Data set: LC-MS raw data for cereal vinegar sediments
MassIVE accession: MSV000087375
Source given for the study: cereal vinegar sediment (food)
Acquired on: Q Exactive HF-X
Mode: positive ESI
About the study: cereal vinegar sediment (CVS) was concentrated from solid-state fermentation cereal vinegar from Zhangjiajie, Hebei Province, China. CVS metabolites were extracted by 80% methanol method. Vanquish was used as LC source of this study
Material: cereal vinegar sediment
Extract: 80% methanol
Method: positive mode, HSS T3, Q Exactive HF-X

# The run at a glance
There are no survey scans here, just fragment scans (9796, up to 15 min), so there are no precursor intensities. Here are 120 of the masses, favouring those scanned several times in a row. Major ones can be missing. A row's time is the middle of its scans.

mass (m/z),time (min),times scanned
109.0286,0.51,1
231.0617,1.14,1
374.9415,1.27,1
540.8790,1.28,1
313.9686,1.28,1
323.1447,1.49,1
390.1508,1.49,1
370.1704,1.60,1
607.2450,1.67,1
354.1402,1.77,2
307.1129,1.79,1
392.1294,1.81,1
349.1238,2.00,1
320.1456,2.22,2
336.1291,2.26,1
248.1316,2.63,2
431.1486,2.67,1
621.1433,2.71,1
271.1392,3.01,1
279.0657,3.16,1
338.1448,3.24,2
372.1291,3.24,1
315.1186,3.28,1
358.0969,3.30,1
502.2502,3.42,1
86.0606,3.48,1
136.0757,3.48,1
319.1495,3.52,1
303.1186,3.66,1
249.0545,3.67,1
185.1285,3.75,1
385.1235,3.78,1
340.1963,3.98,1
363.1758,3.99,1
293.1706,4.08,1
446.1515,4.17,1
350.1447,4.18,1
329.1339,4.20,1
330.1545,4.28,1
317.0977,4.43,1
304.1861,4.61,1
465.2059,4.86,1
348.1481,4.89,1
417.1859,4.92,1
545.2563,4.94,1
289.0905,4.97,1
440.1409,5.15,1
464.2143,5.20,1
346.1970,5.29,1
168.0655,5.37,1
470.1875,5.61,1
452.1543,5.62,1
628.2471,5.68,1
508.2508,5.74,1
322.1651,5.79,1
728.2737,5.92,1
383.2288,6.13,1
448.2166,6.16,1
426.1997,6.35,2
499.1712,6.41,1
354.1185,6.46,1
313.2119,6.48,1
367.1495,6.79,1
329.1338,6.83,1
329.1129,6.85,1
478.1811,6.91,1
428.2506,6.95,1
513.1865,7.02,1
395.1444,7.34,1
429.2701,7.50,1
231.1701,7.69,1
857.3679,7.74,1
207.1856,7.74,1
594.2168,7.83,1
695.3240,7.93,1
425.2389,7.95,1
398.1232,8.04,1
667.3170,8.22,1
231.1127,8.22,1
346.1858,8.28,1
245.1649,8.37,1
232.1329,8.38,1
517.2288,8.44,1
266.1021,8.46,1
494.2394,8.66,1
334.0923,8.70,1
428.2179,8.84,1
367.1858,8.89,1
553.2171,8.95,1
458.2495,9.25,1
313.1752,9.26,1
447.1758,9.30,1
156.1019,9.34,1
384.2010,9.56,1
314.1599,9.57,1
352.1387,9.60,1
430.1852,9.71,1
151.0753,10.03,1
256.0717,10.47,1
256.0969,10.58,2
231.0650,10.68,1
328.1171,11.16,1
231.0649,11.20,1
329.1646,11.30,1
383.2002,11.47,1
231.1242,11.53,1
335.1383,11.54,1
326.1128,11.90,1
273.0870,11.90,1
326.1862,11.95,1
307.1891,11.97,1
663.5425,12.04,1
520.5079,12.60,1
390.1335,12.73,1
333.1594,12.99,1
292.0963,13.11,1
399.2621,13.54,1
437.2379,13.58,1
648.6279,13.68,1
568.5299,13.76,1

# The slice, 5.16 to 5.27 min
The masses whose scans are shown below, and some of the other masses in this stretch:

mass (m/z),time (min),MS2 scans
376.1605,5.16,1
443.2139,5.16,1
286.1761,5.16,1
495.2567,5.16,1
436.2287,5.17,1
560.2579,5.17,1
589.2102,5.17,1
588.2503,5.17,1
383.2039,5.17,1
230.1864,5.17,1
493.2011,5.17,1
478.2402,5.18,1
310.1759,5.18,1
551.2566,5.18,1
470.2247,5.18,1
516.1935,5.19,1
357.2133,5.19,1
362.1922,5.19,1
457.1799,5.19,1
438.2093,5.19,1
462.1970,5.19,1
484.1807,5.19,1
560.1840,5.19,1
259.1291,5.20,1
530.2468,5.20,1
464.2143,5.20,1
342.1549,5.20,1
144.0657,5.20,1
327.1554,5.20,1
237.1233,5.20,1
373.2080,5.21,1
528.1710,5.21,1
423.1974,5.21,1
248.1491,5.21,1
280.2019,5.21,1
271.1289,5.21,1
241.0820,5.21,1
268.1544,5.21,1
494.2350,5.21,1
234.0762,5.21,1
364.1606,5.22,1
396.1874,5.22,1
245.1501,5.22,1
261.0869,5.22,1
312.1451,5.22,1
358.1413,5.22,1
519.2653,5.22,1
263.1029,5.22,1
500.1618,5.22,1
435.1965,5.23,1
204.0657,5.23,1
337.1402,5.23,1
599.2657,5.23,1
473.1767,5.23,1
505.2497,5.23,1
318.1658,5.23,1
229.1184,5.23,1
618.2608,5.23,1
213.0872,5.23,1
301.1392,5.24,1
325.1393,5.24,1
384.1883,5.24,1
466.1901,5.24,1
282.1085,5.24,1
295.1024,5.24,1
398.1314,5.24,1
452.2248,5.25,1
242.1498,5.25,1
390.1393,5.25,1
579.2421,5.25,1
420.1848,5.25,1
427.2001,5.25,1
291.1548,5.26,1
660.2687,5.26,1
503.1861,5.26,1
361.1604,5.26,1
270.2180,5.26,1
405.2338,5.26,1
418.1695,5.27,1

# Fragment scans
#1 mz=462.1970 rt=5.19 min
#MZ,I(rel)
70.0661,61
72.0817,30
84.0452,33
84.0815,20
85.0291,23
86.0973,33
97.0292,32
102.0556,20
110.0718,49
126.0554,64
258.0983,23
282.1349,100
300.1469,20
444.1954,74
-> Ion C20H32NO11+, likely [M+H]+ of C20H31NO11; structure open.
Peaks:
282.1349 = C14H20NO5+
258.0983 = C11H16NO6+
126.0554 = C6H8NO2+
102.0556 = C4H8NO2+
97.0292 = C5H5O2+
86.0973 = C5H12N+
85.0291 = C4H5O2+
84.0815 = C5H10N+
84.0452 = C4H6NO+
72.0817 = C4H10N+
70.0661 = C4H8N+

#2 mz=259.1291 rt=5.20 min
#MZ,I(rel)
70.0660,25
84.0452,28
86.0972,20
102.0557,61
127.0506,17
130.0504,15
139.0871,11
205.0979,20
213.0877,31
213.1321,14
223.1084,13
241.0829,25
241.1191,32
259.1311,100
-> Tentative composition C11H19N2O5+.
Peaks:
259.1311 = C11H19N2O5+ precursor
241.1191 = C11H17N2O4+ (H2O lost)
223.1084 = C11H15N2O3+ (2 H2O lost)
213.0877 = C9H13N2O4+ (C2H6O lost)
205.0979 = C11H13N2O2+ (3 H2O lost)
139.0871 = C7H11N2O+
130.0504 = C5H8NO3+
127.0506 = C5H7N2O2+
102.0557 = C4H8NO2+
86.0972 = C5H12N+
84.0452 = C4H6NO+
70.0660 = C4H8N+

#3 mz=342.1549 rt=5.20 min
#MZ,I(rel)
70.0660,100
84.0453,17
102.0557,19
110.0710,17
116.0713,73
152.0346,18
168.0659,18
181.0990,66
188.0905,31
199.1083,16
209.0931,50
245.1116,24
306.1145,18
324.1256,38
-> Tentative composition C16H24NO7+.

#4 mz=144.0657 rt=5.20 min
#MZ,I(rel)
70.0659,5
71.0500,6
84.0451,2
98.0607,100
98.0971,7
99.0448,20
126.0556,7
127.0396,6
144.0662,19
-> Composition C6H10NO3+; not identified further.
Peaks:
144.0662 = C6H10NO3+ precursor
127.0396 = C6H7O3+ (NH3 lost)
126.0556 = C6H8NO2+ (H2O lost)
99.0448 = C5H7O2+ (CH3NO lost)
98.0607 = C5H8NO+ (CH2O2 lost)
71.0500 = C4H7O+ (C2H3NO2 lost)
70.0659 = C4H8N+ (C2H2O3 lost)

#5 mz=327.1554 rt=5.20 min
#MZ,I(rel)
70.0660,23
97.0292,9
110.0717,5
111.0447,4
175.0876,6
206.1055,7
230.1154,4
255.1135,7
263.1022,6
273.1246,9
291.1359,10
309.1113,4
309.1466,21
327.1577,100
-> Tentative composition C15H23N2O6+. This spectrum alone may not be enough to confirm it.
Peaks:
327.1577 = C15H23N2O6+ precursor
309.1466 = C15H21N2O5+ (H2O lost)
291.1359 = C15H19N2O4+ (2 H2O lost)
273.1246 = C15H17N2O3+ (3 H2O lost)
255.1135 = C15H15N2O2+
206.1055 = C11H14N2O2+•
175.0876 = C10H11N2O+
111.0447 = C6H7O2+
97.0292 = C5H5O2+
70.0660 = C4H8N+

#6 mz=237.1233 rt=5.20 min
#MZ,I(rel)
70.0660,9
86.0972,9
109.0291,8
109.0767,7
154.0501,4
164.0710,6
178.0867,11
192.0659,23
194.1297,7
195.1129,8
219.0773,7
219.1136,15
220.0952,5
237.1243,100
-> Composition C12H17N2O3+; not identified further.
Peaks:
237.1243 = C12H17N2O3+ precursor
219.1136 = C12H15N2O2+ (H2O lost)
195.1129 = C10H15N2O2+ (C2H2O lost)
192.0659 = C10H10NO3+ (C2H7N lost)
178.0867 = C10H12NO2+ (C2H5NO lost)
164.0710 = C9H10NO2+ (C3H7NO lost)
154.0501 = C7H8NO3+ (C5H9N lost)
109.0767 = C6H9N2+
109.0291 = C6H5O2+
86.0972 = C5H12N+
70.0660 = C4H8N+

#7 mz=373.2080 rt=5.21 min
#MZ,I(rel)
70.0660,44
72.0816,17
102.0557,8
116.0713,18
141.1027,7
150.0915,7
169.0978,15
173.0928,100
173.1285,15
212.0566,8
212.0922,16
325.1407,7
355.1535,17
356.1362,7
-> Ion C16H29N4O6+, likely [M+H]+ of C16H28N4O6; structure open.
Peaks:
212.0922 = C10H14NO4+
212.0566 = C9H10NO5+
173.1285 = C8H17N2O2+
173.0928 = C7H13N2O3+
169.0978 = C8H13N2O2+
150.0915 = C9H12NO+
141.1027 = C7H13N2O+
116.0713 = C5H10NO2+
102.0557 = C4H8NO2+
72.0816 = C4H10N+
70.0660 = C4H8N+

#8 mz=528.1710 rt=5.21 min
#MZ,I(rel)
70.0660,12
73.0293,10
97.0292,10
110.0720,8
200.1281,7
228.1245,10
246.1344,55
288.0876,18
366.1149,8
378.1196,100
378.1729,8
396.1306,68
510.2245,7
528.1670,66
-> Precursor loses C5H8O4 to 396.1306. By mass alone: 110.0720 C5H8N3+, 97.0292 C5H5O2+, 73.0293 C3H5O2+, 70.0660 C4H8N+.

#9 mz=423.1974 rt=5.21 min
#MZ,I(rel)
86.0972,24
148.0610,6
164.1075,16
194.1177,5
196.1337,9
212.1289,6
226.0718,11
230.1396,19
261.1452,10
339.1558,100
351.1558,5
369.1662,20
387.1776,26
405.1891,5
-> Ion C17H31N2O10+, likely [M+H]+ of C17H30N2O10; structure open. Likely class: Carboxylic acids and derivatives.
Peaks:
405.1891 = C17H29N2O9+ (H2O lost)
387.1776 = C17H27N2O8+ (2 H2O lost)
369.1662 = C17H25N2O7+ (3 H2O lost)
351.1558 = C17H23N2O6+
339.1558 = C16H23N2O6+
261.1452 = C11H21N2O5+
230.1396 = C11H20NO4+
226.0718 = C10H12NO5+
212.1289 = C11H18NO3+
196.1337 = C11H18NO2+
194.1177 = C11H16NO2+
164.1075 = C10H14NO+
148.0610 = C5H10NO4+
86.0972 = C5H12N+
Candidates for C17H30N2O10 [M+H]+, with the chance of each:
CC(C)CC(NCC(=O)C(O)C(O)C(O)CO)C(=O)NC(CCC(=O)O)C(=O)O (in silico) 0.14
N-Fructosyl isoleucylglutamate, CCC(C)C(NCC1(O)OCC(O)C(O)C1O)C(=O)NC(CCC(=O)O)C(=O)O 0.05
CCC(C)C(NCC(=O)C(O)C(O)C(O)CO)C(=O)NC(CCC(=O)O)C(=O)O (in silico) 0.03
other 0.78

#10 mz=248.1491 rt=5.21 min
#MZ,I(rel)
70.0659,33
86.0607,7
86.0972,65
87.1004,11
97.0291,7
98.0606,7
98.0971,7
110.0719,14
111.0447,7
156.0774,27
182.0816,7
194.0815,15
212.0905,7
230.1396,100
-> Composition C11H22NO5+; not identified further. This ion alone may not settle the call.
Peaks:
230.1396 = C11H20NO4+ (H2O lost)
182.0816 = C9H12NO3+
111.0447 = C6H7O2+
98.0971 = C6H12N+
98.0606 = C5H8NO+
97.0291 = C5H5O2+
86.0972 = C5H12N+
86.0607 = C4H8NO+
70.0659 = C4H8N+

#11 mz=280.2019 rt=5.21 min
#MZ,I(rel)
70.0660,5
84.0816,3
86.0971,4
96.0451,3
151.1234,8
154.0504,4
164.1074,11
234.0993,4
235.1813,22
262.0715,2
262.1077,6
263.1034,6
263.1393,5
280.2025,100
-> Precursor loses CH3NO to 235.1813. By mass alone: 164.1074 C10H14NO+, 151.1234 C9H15N2+, 96.0451 C5H6NO+, 86.0971 C5H12N+, 84.0816 C5H10N+, 70.0660 C4H8N+. Possible markers: 86.0971 (leucine or isoleucine immonium), 70.0660 (proline immonium). Tentative formulas, best first: C15H26N3O2+ 0.35.

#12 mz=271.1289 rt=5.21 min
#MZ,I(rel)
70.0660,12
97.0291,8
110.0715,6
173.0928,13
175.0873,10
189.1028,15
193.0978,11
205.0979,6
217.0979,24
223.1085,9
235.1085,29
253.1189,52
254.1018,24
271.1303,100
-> Composition C12H19N2O5+; not identified further.
Peaks:
271.1303 = C12H19N2O5+ precursor
253.1189 = C12H17N2O4+ (H2O lost)
235.1085 = C12H15N2O3+ (2 H2O lost)
223.1085 = C11H15N2O3+ (CH4O2 lost)
217.0979 = C12H13N2O2+ (3 H2O lost)
205.0979 = C11H13N2O2+
193.0978 = C10H13N2O2+ (C2H6O3 lost)
189.1028 = C11H13N2O+
175.0873 = C10H11N2O+
173.0928 = C7H13N2O3+ (C5H6O2 lost)
97.0291 = C5H5O2+
70.0660 = C4H8N+

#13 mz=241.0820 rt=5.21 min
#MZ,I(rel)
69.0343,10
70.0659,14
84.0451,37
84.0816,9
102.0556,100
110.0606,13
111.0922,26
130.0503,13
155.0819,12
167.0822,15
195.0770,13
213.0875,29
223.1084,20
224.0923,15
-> Composition C10H13N2O5+; not identified further. Likely class: Carboxylic acids and derivatives.
Peaks:
213.0875 = C9H13N2O4+ (CO lost)
195.0770 = C9H11N2O3+ (CH2O2 lost)
167.0822 = C8H11N2O2+ (C2H2O3 lost)
155.0819 = C7H11N2O2+ (C3H2O3 lost)
130.0503 = C5H8NO3+
111.0922 = C6H11N2+
110.0606 = C6H8NO+
102.0556 = C4H8NO2+
84.0816 = C5H10N+
84.0451 = C4H6NO+
70.0659 = C4H8N+
69.0343 = C4H5O+

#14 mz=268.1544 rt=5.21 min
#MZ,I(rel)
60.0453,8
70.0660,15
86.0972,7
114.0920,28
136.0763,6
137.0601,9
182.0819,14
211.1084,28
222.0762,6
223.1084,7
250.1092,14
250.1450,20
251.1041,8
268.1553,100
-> Tentative composition C14H22NO4+.
Peaks:
268.1553 = C14H22NO4+ precursor
250.1450 = C14H20NO3+ (H2O lost)
182.0819 = C9H12NO3+ (C5H10O lost)
137.0601 = C8H9O2+
136.0763 = C8H10NO+
114.0920 = C6H12NO+
86.0972 = C5H12N+
70.0660 = C4H8N+
60.0453 = C2H6NO+

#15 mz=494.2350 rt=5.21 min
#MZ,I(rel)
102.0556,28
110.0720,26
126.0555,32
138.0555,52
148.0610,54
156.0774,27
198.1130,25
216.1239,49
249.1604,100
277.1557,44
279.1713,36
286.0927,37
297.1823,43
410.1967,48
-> By mass alone: 156.0774 C6H10N3O2+, 148.0610 C5H10NO4+, 138.0555 C7H8NO2+, 126.0555 C6H8NO2+, 110.0720 C5H8N3+, 102.0556 C4H8NO2+. Possible markers: 110.0720 (histidine immonium).

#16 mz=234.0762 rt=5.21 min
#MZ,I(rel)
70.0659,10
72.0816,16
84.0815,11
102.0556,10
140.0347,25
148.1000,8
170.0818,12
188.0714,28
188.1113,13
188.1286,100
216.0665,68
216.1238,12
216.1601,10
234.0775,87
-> Composition C12H12NO4+; not identified further.

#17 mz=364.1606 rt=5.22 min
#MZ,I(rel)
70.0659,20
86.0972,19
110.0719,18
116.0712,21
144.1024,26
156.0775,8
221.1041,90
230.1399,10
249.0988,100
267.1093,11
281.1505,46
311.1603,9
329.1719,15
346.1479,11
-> [M+H]+ of C16H21N5O5. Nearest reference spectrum Pglu-his-pro, O=C1CCC(C(=O)NC(Cc2cnc[nH]2)C(=O)N2CCCC2C(=O)O)N1; the fit is partial, so an isomer is as likely. Compound class: Polypeptides.
Peaks:
267.1093 = C11H15N4O4+ (C5H7NO lost)
249.0988 = C11H13N4O3+
221.1041 = C10H13N4O2+
156.0775 = C6H10N3O2+
116.0712 = C5H10NO2+
110.0719 = C5H8N3+
70.0659 = C4H8N+

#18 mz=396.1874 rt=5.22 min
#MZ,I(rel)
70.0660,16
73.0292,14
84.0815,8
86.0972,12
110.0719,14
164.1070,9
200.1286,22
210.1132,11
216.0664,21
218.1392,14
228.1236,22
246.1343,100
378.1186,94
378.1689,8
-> By mass alone: 110.0719 C5H8N3+, 86.0972 C5H12N+, 84.0815 C5H10N+, 73.0292 C3H5O2+, 70.0660 C4H8N+. Possible markers: 70.0660 (proline immonium).

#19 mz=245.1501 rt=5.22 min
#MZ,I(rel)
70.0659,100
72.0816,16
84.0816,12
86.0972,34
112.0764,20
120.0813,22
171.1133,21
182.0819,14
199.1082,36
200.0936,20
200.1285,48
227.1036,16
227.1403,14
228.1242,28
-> Tentative composition C11H21N2O4+.
Peaks:
228.1242 = C11H18NO4+ (NH3 lost)
227.1403 = C11H19N2O3+ (H2O lost)
200.1285 = C10H18NO3+ (CH3NO lost)
200.0936 = C9H14NO4+ (C2H7N lost)
199.1082 = C9H15N2O3+ (C2H6O lost)
182.0819 = C9H12NO3+
171.1133 = C8H15N2O2+ (C3H6O2 lost)
120.0813 = C8H10N+
112.0764 = C6H10NO+
86.0972 = C5H12N+
84.0816 = C5H10N+
72.0816 = C4H10N+
70.0659 = C4H8N+

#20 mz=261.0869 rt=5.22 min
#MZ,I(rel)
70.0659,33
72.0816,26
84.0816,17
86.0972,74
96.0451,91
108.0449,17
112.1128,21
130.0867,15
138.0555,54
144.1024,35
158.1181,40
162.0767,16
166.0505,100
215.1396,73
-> Tentative composition C8H18N2NaO4S+. This spectrum alone may not be enough to confirm it.
Peaks:
162.0767 = C6H12NO4+ (C2H6NNaS lost)
158.1181 = C8H16NO2+
144.1024 = C7H14NO2+
138.0555 = C7H8NO2+
130.0867 = C6H12NO2+
112.1128 = C7H14N+
108.0449 = C6H6NO+
96.0451 = C5H6NO+
86.0972 = C5H12N+
84.0816 = C5H10N+
72.0816 = C4H10N+
70.0659 = C4H8N+

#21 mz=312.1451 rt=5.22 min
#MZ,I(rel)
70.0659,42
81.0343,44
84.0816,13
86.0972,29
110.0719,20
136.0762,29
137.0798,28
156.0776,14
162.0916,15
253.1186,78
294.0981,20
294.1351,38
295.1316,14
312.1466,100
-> Precursor loses H2O to 294.1351. By mass alone: 156.0776 C6H10N3O2+, 136.0762 C8H10NO+, 110.0719 C5H8N3+, 86.0972 C5H12N+, 84.0816 C5H10N+, 81.0343 C5H5O+, 70.0659 C4H8N+. Possible markers: 136.0762 (tyrosine immonium), 110.0719 (histidine immonium), 86.0972 (leucine or isoleucine immonium).

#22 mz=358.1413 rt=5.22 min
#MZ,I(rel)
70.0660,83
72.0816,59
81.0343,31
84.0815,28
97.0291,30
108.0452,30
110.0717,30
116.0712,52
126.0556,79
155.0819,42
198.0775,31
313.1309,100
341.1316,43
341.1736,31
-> By mass alone: 155.0819 C7H11N2O2+, 126.0556 C6H8NO2+, 116.0712 C5H10NO2+, 110.0717 C5H8N3+, 108.0452 C6H6NO+, 97.0291 C5H5O2+, 84.0815 C5H10N+, 81.0343 C5H5O+, 72.0816 C4H10N+, 70.0660 C4H8N+. Possible markers: 110.0717 (histidine immonium), 84.0815 (lysine or pipecolate immonium), 70.0660 (proline immonium).

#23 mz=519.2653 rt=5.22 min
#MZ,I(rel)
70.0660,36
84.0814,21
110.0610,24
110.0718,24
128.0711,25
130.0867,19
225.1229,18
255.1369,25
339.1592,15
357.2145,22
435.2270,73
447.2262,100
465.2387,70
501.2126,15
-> Precursor loses C6H10O5 to 357.2145. By mass alone: 130.0867 C6H12NO2+, 128.0711 C6H10NO2+, 110.0718 C5H8N3+, 110.0610 C6H8NO+, 84.0814 C5H10N+, 70.0660 C4H8N+. Possible markers: 110.0718 (histidine immonium), 84.0814 (lysine or pipecolate immonium), 70.0660 (proline immonium).

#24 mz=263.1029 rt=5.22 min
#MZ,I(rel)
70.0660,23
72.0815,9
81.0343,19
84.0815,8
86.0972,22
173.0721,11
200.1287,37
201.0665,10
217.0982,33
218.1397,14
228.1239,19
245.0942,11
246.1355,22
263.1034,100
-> Tentative composition C13H15N2O4+. A better scan would help confirm this.
Peaks:
263.1034 = C13H15N2O4+ precursor
217.0982 = C12H13N2O2+ (CH2O2 lost)
201.0665 = C11H9N2O2+ (C2H6O2 lost)
173.0721 = C10H9N2O+ (C3H6O3 lost)
84.0815 = C5H10N+
81.0343 = C5H5O+
72.0815 = C4H10N+
70.0660 = C4H8N+

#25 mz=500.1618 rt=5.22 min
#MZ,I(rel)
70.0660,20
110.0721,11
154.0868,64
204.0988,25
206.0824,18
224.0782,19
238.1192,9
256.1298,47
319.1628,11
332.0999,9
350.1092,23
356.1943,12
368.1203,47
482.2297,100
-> Precursor loses C5H8O4 to 368.1203. By mass alone: 154.0868 C8H12NO2+, 110.0721 C5H8N3+, 70.0660 C4H8N+. Possible markers: 70.0660 (proline immonium).

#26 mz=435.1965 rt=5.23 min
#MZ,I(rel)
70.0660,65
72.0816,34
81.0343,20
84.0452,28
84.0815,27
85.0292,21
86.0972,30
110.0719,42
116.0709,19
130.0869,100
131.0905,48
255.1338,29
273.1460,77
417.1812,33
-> Precursor loses C6H10O5 to 273.1460, C6H12O6 to 255.1338. By mass alone: 130.0869 C6H12NO2+, 116.0709 C5H10NO2+, 110.0719 C5H8N3+, 86.0972 C5H12N+, 85.0292 C4H5O2+, 84.0815 C5H10N+, 84.0452 C4H6NO+, 81.0343 C5H5O+, 72.0816 C4H10N+, 70.0660 C4H8N+. Possible markers: 110.0719 (histidine immonium), 86.0972 (leucine or isoleucine immonium), 84.0815 (lysine or pipecolate immonium).

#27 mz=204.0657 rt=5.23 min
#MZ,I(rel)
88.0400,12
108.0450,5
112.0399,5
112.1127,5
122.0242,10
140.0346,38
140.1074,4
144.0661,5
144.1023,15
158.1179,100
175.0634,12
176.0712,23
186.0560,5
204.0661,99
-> Tentative composition C11H10NO3+. This spectrum alone may not be enough to confirm it.

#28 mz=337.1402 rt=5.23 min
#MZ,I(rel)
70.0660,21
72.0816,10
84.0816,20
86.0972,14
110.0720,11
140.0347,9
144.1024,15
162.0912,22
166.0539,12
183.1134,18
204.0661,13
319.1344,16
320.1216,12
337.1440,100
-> By mass alone: 144.1024 C7H14NO2+, 140.0347 C6H6NO3+, 110.0720 C5H8N3+, 86.0972 C5H12N+, 84.0816 C5H10N+, 72.0816 C4H10N+, 70.0660 C4H8N+. Possible markers: 110.0720 (histidine immonium), 86.0972 (leucine or isoleucine immonium), 84.0816 (lysine or pipecolate immonium).

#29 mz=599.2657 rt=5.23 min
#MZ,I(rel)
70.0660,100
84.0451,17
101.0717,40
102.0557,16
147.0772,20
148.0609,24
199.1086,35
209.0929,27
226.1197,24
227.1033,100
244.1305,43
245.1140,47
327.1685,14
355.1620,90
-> Ion C25H39N6O11+, likely [M+H]+ of C25H38N6O11; structure open.
Peaks:
327.1685 = C14H23N4O5+
245.1140 = C10H17N2O5+
244.1305 = C10H18N3O4+
227.1033 = C10H15N2O4+
226.1197 = C10H16N3O3+
209.0929 = C10H13N2O3+
199.1086 = C9H15N2O3+
148.0609 = C5H10NO4+
147.0772 = C5H11N2O3+
102.0557 = C4H8NO2+
101.0717 = C4H9N2O+
84.0451 = C4H6NO+
70.0660 = C4H8N+

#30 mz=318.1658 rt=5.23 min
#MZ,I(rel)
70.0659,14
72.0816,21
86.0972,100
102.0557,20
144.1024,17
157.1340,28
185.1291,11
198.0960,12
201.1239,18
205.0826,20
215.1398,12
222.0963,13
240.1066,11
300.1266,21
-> Ion C13H24N3O6+, likely [M+H]+ of C13H23N3O6; structure open.
Peaks:
215.1398 = C10H19N2O3+
205.0826 = C7H13N2O5+
201.1239 = C9H17N2O3+
185.1291 = C9H17N2O2+
157.1340 = C8H17N2O+
144.1024 = C7H14NO2+
102.0557 = C4H8NO2+
86.0972 = C5H12N+
72.0816 = C4H10N+
70.0659 = C4H8N+
Candidates for C13H23N3O6 [M+H]+, with the chance of each:
Ile-Ala-Asp, CCC(C)C(N)C(=O)NC(C)C(=O)NC(CC(=O)O)C(=O)O 0.19
Leu-Ala-Asp, CC(C)CC(N)C(=O)NC(C)C(=O)NC(CC(=O)O)C(=O)O 0.04
other 0.77

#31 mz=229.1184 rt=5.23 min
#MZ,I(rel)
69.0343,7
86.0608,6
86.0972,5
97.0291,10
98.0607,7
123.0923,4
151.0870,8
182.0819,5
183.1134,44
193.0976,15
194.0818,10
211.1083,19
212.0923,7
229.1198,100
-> Composition C10H17N2O4+; not identified further.
Peaks:
229.1198 = C10H17N2O4+ precursor
212.0923 = C10H14NO4+ (NH3 lost)
211.1083 = C10H15N2O3+ (H2O lost)
194.0818 = C10H12NO3+ (H2O + NH3 lost)
193.0976 = C10H13N2O2+ (2 H2O lost)
183.1134 = C9H15N2O2+ (CH2O2 lost)
182.0819 = C9H12NO3+ (CH5NO lost)
151.0870 = C8H11N2O+ (C2H6O3 lost)
123.0923 = C7H11N2+
98.0607 = C5H8NO+
97.0291 = C5H5O2+
86.0972 = C5H12N+
86.0608 = C4H8NO+
69.0343 = C4H5O+

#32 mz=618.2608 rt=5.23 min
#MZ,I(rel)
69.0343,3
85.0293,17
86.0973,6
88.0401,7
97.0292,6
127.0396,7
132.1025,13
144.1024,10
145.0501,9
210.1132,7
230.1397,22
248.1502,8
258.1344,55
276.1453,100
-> Composition C24H44NO17+; not identified further.
Peaks:
276.1453 = C12H22NO6+
258.1344 = C12H20NO5+
248.1502 = C11H22NO5+
230.1397 = C11H20NO4+
210.1132 = C11H16NO3+
145.0501 = C6H9O4+
144.1024 = C7H14NO2+
132.1025 = C6H14NO2+
127.0396 = C6H7O3+
97.0292 = C5H5O2+
88.0401 = C3H6NO2+
86.0973 = C5H12N+
85.0293 = C4H5O2+

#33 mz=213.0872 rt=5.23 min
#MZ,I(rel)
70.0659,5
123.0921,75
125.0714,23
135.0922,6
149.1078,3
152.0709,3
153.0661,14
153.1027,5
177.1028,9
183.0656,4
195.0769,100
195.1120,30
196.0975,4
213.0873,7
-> Ion C9H13N2O4+, likely [M+H]+ of C9H12N2O4; structure open.
Peaks:
213.0873 = C9H13N2O4+ precursor
195.0769 = C9H11N2O3+ (H2O lost)
153.0661 = C7H9N2O2+ (C2H4O2 lost)
135.0922 = C8H11N2+ (CH2O4 lost)
125.0714 = C6H9N2O+ (C3H4O3 lost)
123.0921 = C7H11N2+ (C2H2O4 lost)
70.0659 = C4H8N+

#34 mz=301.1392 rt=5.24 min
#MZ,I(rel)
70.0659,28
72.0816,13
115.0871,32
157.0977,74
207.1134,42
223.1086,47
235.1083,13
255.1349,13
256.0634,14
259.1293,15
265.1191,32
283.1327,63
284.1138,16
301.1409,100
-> Composition C13H21N2O6+; not identified further. Likely class: Carboxylic acids and derivatives.
Peaks:
301.1409 = C13H21N2O6+ precursor
284.1138 = C13H18NO6+ (NH3 lost)
265.1191 = C13H17N2O4+ (2 H2O lost)
259.1293 = C11H19N2O5+ (C2H2O lost)
255.1349 = C12H19N2O4+ (CH2O2 lost)
235.1083 = C12H15N2O3+
223.1086 = C11H15N2O3+ (C2H6O3 lost)
207.1134 = C11H15N2O2+ (C2H6O4 lost)
157.0977 = C7H13N2O2+
115.0871 = C5H11N2O+
72.0816 = C4H10N+
70.0659 = C4H8N+

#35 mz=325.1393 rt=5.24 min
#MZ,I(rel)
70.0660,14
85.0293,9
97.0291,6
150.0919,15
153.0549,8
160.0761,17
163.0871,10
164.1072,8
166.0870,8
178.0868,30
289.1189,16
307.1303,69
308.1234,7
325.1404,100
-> Composition C15H21N2O6+; not identified further.
Peaks:
325.1404 = C15H21N2O6+ precursor
307.1303 = C15H19N2O5+ (H2O lost)
289.1189 = C15H17N2O4+ (2 H2O lost)
178.0868 = C10H12NO2+
166.0870 = C9H12NO2+
164.1072 = C10H14NO+
163.0871 = C9H11N2O+
160.0761 = C10H10NO+
153.0549 = C8H9O3+
150.0919 = C9H12NO+
97.0291 = C5H5O2+
85.0293 = C4H5O2+
70.0660 = C4H8N+

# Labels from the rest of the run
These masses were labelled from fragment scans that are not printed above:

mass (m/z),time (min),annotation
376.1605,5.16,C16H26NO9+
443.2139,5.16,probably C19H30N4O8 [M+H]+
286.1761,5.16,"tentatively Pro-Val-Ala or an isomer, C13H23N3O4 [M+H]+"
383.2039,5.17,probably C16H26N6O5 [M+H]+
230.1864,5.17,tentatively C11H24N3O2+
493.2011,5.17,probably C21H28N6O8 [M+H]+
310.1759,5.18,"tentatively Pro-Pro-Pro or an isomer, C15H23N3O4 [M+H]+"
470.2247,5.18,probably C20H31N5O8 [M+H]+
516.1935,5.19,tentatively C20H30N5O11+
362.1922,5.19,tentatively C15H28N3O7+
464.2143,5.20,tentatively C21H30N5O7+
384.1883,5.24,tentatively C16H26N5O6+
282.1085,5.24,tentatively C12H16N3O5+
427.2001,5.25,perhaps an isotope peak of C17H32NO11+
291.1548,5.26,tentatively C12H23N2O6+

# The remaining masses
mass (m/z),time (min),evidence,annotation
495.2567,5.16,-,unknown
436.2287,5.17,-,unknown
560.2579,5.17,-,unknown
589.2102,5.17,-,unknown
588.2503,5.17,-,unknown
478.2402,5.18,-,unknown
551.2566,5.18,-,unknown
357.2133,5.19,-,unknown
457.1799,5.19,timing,probably [M+H-2H2O]+ of the molecule that gives 493.2011 (C21H28N6O8)
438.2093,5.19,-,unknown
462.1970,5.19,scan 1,probably C20H31NO11 [M+H]+
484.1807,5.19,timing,probably [M+Na]+ of the molecule that gives 462.1970 (C20H31NO11)
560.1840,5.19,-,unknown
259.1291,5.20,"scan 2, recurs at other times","tentatively C11H19N2O5+ (perhaps background, or a peak's tail)"
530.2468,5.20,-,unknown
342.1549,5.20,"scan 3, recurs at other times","tentatively C16H24NO7+ (perhaps background, or a peak's tail)"
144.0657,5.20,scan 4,C6H10NO3+
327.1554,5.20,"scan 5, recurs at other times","tentatively C15H23N2O6+ (perhaps background, or a peak's tail)"
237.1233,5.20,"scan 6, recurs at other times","C12H17N2O3+ (perhaps background, or a peak's tail)"
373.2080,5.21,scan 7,probably C16H28N4O6 [M+H]+
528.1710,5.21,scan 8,unknown
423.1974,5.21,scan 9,probably C17H30N2O10 [M+H]+
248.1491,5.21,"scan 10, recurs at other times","probably C11H22NO5+ (perhaps background, or a peak's tail)"
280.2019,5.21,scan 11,unknown
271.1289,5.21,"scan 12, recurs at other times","C12H19N2O5+ (perhaps background, or a peak's tail)"
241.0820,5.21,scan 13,C10H13N2O5+
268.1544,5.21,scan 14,tentatively C14H22NO4+
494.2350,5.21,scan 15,unknown
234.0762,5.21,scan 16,probably C12H12NO4+
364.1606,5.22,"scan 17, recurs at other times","tentatively Pglu-his-pro or an isomer, C16H21N5O5 [M+H]+ (perhaps background, or a peak's tail)"
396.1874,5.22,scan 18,unknown
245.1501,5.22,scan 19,tentatively C11H21N2O4+
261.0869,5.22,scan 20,tentatively C8H18N2NaO4S+
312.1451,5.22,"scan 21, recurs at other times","unknown (perhaps background, or a peak's tail)"
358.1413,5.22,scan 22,unknown
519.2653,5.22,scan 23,unknown
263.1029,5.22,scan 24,tentatively C13H15N2O4+
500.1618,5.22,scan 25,unknown
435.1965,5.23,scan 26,unknown
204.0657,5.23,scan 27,tentatively C11H10NO3+
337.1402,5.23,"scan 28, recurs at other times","unknown (perhaps background, or a peak's tail)"
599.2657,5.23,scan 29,probably C25H38N6O11 [M+H]+
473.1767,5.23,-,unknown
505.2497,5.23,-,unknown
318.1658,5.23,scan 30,probably C13H23N3O6 [M+H]+
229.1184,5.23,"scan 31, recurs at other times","C10H17N2O4+ (perhaps background, or a peak's tail)"
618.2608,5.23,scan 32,C24H44NO17+
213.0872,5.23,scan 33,probably C9H12N2O4 [M+H]+
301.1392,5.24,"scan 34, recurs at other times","C13H21N2O6+ (perhaps background, or a peak's tail)"
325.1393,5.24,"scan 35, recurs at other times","C15H21N2O6+ (perhaps background, or a peak's tail)"
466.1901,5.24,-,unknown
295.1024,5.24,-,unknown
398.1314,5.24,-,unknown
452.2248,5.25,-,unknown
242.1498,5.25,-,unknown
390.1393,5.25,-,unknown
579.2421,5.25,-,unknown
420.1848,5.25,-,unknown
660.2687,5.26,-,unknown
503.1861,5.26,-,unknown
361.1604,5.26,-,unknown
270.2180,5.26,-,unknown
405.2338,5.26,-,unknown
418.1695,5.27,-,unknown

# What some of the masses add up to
- At 5.17 min, 2 masses probably come from one molecule, C21H28N6O8: 493.2011 [M+H]+ and 457.1799 [M+H-2H2O]+.
- At 5.19 min, 2 masses probably come from one molecule, C20H31NO11: 462.1970 [M+H]+ and 484.1807 [M+Na]+.